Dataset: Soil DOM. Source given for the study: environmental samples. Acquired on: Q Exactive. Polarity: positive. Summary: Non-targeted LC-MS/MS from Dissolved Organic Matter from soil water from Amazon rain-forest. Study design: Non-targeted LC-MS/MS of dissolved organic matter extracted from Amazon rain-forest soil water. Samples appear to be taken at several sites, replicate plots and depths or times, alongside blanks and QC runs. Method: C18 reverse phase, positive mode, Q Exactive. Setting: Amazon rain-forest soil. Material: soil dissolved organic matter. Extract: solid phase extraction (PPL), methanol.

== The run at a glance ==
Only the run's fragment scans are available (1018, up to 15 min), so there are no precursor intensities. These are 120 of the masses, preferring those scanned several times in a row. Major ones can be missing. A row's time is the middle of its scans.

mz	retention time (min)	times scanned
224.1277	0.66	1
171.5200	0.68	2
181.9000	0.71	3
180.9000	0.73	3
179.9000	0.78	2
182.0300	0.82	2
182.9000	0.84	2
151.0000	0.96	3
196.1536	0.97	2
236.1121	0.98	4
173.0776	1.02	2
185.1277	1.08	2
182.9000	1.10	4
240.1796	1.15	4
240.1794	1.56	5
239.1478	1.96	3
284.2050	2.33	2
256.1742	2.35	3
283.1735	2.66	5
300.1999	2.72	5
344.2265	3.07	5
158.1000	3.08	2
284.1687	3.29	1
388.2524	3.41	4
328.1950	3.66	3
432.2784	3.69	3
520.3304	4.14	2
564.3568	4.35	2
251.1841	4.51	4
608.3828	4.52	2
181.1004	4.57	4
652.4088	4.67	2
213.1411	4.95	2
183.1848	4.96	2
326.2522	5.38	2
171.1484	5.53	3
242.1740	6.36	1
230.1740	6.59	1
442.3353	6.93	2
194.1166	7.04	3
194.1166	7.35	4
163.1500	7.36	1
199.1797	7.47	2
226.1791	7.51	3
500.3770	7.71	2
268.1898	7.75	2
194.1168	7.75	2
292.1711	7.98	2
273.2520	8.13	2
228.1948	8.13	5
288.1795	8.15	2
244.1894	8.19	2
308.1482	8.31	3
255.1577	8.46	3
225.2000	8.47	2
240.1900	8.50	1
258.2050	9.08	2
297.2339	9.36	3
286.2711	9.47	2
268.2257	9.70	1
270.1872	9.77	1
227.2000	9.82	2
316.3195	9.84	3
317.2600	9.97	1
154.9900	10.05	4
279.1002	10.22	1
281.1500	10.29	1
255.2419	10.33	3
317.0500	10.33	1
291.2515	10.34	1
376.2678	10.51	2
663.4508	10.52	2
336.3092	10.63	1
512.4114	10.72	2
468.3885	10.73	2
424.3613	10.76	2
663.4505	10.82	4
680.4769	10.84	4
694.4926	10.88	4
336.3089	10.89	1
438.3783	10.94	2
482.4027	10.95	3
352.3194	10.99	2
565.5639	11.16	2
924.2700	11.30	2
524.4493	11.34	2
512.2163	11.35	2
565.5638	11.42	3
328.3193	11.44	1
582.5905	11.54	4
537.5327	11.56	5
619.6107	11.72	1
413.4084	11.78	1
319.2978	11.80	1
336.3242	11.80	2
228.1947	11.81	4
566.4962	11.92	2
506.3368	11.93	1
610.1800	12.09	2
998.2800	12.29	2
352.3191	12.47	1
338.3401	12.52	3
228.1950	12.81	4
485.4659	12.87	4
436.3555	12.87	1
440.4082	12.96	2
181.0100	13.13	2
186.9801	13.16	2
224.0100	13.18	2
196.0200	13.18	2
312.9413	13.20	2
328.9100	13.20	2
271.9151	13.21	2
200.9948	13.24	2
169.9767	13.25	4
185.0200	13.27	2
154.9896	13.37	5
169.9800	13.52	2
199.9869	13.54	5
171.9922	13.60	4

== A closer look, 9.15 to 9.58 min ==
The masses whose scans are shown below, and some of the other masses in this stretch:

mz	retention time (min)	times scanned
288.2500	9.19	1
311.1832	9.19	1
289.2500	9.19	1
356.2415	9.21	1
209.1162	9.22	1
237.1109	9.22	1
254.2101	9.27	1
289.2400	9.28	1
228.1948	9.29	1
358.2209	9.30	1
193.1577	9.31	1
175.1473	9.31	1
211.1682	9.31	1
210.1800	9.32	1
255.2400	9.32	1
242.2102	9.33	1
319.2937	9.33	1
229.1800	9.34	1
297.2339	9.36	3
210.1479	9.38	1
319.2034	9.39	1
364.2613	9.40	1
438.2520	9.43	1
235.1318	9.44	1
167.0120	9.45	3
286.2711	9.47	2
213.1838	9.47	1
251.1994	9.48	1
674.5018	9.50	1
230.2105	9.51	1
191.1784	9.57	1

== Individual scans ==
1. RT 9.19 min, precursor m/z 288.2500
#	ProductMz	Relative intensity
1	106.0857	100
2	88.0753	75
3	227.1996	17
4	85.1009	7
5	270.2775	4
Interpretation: Fragments with one fitting formula: 88.0753 C4H10NO+, 85.1009 C6H13+. No confident formula. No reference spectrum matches.

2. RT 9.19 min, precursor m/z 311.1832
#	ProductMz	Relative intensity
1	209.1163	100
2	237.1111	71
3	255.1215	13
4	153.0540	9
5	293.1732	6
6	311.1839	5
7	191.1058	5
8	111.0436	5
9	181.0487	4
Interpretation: Best ion formula, uncertain: C17H27O5+.
Annotated peaks: 111.0436: C6H7O2+ | 153.0540: C8H9O3+ | 181.0487: C9H9O4+ | 191.1058: C12H15O2+ | 209.1163: C12H17O3+ | 237.1111: C13H17O4+ (C4H10O lost) | 255.1215: C13H19O5+ (C4H8 lost) | 293.1732: C17H25O4+ (H2O lost) | 311.1839: C17H27O5+ precursor

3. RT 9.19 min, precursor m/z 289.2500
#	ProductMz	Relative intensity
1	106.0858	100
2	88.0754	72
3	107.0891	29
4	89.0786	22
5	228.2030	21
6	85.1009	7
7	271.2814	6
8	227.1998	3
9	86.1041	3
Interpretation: Fragments with one fitting formula: 106.0858 C4H12NO2+, 88.0754 C4H10NO+, 85.1009 C6H13+. No confident formula. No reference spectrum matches.

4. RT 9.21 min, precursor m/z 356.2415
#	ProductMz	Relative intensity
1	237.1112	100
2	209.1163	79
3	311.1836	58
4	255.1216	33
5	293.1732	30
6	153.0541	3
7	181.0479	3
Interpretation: Ion C19H34NO5+, likely [M+NH4]+ of C19H30O5; structure open.
Annotated peaks: 209.1163: C12H17O3+ | 255.1216: C13H19O5+ | 293.1732: C17H25O4+ | 311.1836: C17H27O5+ (C2H7N lost)

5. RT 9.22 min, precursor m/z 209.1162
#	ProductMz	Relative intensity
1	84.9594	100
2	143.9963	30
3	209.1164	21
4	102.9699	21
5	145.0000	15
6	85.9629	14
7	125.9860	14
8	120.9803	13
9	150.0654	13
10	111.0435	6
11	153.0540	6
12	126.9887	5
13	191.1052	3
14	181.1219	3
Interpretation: The ion is C12H17O3+. A better scan would help confirm this. Much of the strong signal is not assigned to this ion.

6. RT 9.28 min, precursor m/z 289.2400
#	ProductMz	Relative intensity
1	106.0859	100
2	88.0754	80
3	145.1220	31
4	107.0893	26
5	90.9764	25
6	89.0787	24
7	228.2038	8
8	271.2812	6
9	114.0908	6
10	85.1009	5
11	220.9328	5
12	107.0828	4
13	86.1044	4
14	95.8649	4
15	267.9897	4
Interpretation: Fragments with one fitting formula: 88.0754 C4H10NO+. No confident formula. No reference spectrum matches.

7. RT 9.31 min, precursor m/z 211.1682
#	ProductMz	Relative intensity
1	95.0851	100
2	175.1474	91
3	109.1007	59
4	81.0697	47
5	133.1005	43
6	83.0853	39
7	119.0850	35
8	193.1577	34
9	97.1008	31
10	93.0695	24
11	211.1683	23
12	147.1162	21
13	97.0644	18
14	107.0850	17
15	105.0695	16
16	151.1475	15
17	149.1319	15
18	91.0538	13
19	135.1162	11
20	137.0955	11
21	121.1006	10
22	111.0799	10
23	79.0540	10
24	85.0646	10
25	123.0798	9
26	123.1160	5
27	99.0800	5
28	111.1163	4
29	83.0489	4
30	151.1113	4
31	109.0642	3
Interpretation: Probably FA 13:1;O, C13H24O3, as [M+H-H2O]+.
Annotated peaks: 79.0540: C6H7+ | 81.0697: C6H9+ | 83.0489: C5H7O+ | 83.0853: C6H11+ | 85.0646: C5H9O+ | 91.0538: C7H7+ | 93.0695: C7H9+ | 95.0851: C7H11+ | 97.0644: C6H9O+ | 97.1008: C7H13+ | 99.0800: C6H11O+ | 105.0695: C8H9+ | 107.0850: C8H11+ | 109.1007: C8H13+ | 111.0799: C7H11O+ | 111.1163: C8H15+ | 121.1006: C9H13+ (C4H10O2 lost) | 123.0798: C8H11O+ (C5H12O lost) | 123.1160: C9H15+ (C4H8O2 lost) | 133.1005: C10H13+ | 135.1162: C10H15+ (C3H8O2 lost) | 137.0955: C9H13O+ (C4H10O lost) | 147.1162: C11H15+ | 149.1319: C11H17+ (C2H6O2 lost) | 151.1475: C11H19+ (C2H4O2 lost) | 175.1474: C13H19+ (2 H2O lost) | 193.1577: C13H21O+ (H2O lost) | 211.1683: C13H23O2+ precursor

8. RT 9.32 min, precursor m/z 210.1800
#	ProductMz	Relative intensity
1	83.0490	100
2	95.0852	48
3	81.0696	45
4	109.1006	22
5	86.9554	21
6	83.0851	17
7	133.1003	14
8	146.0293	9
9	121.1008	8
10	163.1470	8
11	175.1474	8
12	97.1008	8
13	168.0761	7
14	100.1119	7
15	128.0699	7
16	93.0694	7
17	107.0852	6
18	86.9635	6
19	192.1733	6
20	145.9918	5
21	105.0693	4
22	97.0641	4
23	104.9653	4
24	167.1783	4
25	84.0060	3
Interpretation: No confident formula. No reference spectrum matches.

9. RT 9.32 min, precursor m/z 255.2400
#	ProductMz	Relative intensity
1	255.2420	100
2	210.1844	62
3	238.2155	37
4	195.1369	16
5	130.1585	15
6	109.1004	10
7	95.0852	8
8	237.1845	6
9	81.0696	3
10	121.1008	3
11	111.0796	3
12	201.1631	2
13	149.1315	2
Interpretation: Fragments with one fitting formula: 130.1585 C8H20N+. No confident formula. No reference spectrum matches.

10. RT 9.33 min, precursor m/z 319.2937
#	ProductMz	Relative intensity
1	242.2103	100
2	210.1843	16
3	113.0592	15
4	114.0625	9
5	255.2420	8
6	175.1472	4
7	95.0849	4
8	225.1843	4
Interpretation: Fragments with one fitting formula: 113.0592 C6H9O2+. Tentative formulas, best first: C17H39N2O3+ 0.17. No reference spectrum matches.

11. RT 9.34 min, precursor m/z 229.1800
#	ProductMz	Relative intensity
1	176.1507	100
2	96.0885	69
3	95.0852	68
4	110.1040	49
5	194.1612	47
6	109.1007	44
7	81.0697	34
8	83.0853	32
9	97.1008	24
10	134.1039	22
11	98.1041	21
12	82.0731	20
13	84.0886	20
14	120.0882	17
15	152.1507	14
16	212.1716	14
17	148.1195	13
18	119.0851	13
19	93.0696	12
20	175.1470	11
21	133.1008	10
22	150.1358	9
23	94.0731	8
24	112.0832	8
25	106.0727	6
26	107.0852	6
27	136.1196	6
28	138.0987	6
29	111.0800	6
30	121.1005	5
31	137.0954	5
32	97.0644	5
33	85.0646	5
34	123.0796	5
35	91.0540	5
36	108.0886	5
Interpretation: Ion C13H25O3+, likely [M+H]+ of C13H24O3; structure open. Much of the strong signal is not assigned to this ion.

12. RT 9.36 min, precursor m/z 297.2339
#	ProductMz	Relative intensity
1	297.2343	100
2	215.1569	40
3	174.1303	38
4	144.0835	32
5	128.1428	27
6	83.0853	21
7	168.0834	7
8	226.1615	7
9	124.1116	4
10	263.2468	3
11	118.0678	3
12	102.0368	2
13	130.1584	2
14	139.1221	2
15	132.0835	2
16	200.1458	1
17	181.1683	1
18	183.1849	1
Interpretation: Fragments with one fitting formula: 128.1428 C8H18N+, 124.1116 C8H14N+, 83.0853 C6H11+. Tentative formulas, best first: C17H33N2S+ 0.47. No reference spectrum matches.

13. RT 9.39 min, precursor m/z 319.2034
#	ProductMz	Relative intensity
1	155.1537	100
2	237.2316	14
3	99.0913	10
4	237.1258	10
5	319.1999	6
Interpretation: Fragments with one fitting formula: 155.1537 C9H19N2+, 99.0913 C5H11N2+. Tentative formulas, best first: C15H31N2O3S+ 0.45. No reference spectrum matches.

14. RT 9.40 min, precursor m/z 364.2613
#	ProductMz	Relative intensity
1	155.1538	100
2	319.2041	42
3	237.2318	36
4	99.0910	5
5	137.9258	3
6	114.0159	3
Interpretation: Neutral losses: C2H7N to 319.2041. Fragments with one fitting formula: 155.1538 C9H19N2+. No confident formula. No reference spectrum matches.

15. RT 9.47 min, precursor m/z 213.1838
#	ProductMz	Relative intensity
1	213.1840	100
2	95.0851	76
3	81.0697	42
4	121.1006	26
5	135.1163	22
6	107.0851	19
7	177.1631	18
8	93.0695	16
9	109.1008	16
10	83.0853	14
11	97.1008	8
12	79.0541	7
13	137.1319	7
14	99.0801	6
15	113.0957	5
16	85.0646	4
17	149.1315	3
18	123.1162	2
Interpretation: Ion C13H25O2+, likely [M+H]+ of C13H24O2; structure open.
Annotated peaks: 79.0541: C6H7+ | 81.0697: C6H9+ | 83.0853: C6H11+ | 85.0646: C5H9O+ | 93.0695: C7H9+ | 95.0851: C7H11+ | 97.1008: C7H13+ | 99.0801: C6H11O+ | 107.0851: C8H11+ | 109.1008: C8H13+ | 113.0957: C7H13O+ | 135.1163: C10H15+ | 137.1319: C10H17+ (C3H8O2 lost) | 149.1315: C11H17+ | 177.1631: C13H21+ (2 H2O lost) | 213.1840: C13H25O2+ precursor

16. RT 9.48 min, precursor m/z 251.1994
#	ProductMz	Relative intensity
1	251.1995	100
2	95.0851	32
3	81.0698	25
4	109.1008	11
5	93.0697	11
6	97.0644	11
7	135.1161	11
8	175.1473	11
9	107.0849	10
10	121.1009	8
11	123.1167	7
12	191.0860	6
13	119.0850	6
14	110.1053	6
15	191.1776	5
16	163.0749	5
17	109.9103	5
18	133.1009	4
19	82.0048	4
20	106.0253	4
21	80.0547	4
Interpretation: The ion is C16H27O2+. Likely class: Naphthofurans.
Annotated peaks: 81.0698: C6H9+ | 82.0048: C4H2O2+• | 93.0697: C7H9+ | 95.0851: C7H11+ | 97.0644: C6H9O+ | 107.0849: C8H11+ | 109.1008: C8H13+ | 119.0850: C9H11+ | 121.1009: C9H13+ | 123.1167: C9H15+ | 133.1009: C10H13+ | 135.1161: C10H15+ | 175.1473: C13H19+ (C3H8O2 lost) | 251.1995: C16H27O2+ precursor
Candidates for C16H26O2 [M+H]+, with the chance of each: Sclareolide, CC1(C)CCCC2(C)C1CCC1(C)OC(=O)CC12 (0.48) | hexadeca-3,5-diene-2,15-dione, CC(=O)C=CC=CCCCCCCCCC(C)=O (0.08) | other (0.44)

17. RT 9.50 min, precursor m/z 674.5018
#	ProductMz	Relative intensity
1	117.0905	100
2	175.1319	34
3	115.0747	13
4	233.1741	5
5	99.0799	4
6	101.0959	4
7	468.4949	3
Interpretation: [M+NH4]+ of C33H68O12, probably PPG (11), CC(O)COC(C)COC(C)COC(C)COC(C)COC(C)COC(C)COC(C)COC(C)COC(C)COC(C)CO. Likely class: Organooxygen compounds.
Annotated peaks: 99.0799: C6H11O+ | 115.0747: C6H11O2+ | 117.0905: C6H13O2+ | 175.1319: C9H19O3+ | 233.1741: C12H25O4+
Candidates for C33H68O12 [M+NH4]+, with the chance of each: PPG (11), CC(O)COC(C)COC(C)COC(C)COC(C)COC(C)COC(C)COC(C)COC(C)COC(C)COC(C)CO (0.71) | other (0.29)

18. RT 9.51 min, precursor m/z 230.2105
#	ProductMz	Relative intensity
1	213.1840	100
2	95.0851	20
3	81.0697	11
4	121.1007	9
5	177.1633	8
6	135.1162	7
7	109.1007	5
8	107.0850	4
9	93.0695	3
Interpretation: Elutes with scan 15, and together they fit one molecule, C13H24O2, as [M+H]+ there and [M+NH4]+ here. The ion is then C13H28NO2+.
Annotated peaks: 81.0697: C6H9+ | 95.0851: C7H11+ | 107.0850: C8H11+ | 109.1007: C8H13+ | 121.1007: C9H13+ | 135.1162: C10H15+ | 177.1633: C13H21+ (2 H2O + NH3 lost) | 213.1840: C13H25O2+ (NH3 lost)
Candidates for C13H24O2 [M+NH4]+, with the chance of each: 11-methyldodecane-2,10-dione, CC(=O)CCCCCCCC(=O)C(C)C (0.08) | tridecane-2,12-dione, CC(=O)CCCCCCCCCC(C)=O (0.05) | other (0.87)

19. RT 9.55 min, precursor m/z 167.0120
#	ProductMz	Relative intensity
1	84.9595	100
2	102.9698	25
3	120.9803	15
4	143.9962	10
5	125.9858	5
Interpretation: Likely inorganic or metal-containing ion.

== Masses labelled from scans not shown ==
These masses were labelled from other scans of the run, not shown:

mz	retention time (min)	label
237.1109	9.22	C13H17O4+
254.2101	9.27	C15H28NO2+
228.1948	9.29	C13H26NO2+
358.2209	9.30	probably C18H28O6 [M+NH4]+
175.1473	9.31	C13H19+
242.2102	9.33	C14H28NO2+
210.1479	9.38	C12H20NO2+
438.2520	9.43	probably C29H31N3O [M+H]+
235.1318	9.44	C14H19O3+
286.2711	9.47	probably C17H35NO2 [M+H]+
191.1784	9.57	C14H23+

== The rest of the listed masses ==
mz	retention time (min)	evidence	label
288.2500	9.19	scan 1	not assigned
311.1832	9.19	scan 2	tentatively C17H27O5+
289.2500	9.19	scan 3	not assigned
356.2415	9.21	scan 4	probably C19H30O5 [M+NH4]+
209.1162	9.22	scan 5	probably C12H17O3+ (the spectrum may be mixed)
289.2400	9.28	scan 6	not assigned
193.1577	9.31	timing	probably [M+H-2H2O]+ of the molecule that gives 211.1682 (likely FA 13:1;O)
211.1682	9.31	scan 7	likely FA 13:1;O, C13H24O3 [M+H-H2O]+
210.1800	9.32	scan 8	not assigned
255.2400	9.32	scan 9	not assigned
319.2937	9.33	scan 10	not assigned
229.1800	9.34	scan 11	probably C13H24O3 [M+H]+ (the spectrum may be mixed)
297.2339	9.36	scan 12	not assigned
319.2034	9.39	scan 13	not assigned
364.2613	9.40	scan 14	not assigned
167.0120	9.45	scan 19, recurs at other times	probably an inorganic or metal-containing ion (perhaps background, or a peak's tail)
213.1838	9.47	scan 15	probably C13H24O2 [M+H]+
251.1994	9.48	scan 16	C16H27O2+
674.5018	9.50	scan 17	likely PPG (11), C33H68O12 [M+NH4]+, usually a lab contaminant
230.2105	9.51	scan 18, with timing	probably [M+NH4]+ of the molecule that gives 213.1838 (C13H24O2)

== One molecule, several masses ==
- At 9.31 min, 2 masses probably come from one molecule, likely FA 13:1;O (C13H24O3): 211.1682 [M+H-H2O]+ and 193.1577 [M+H-2H2O]+.
- At 9.47 min, 2 masses probably come from one molecule, C13H24O2: 213.1838 [M+H]+ and 230.2105 [M+NH4]+.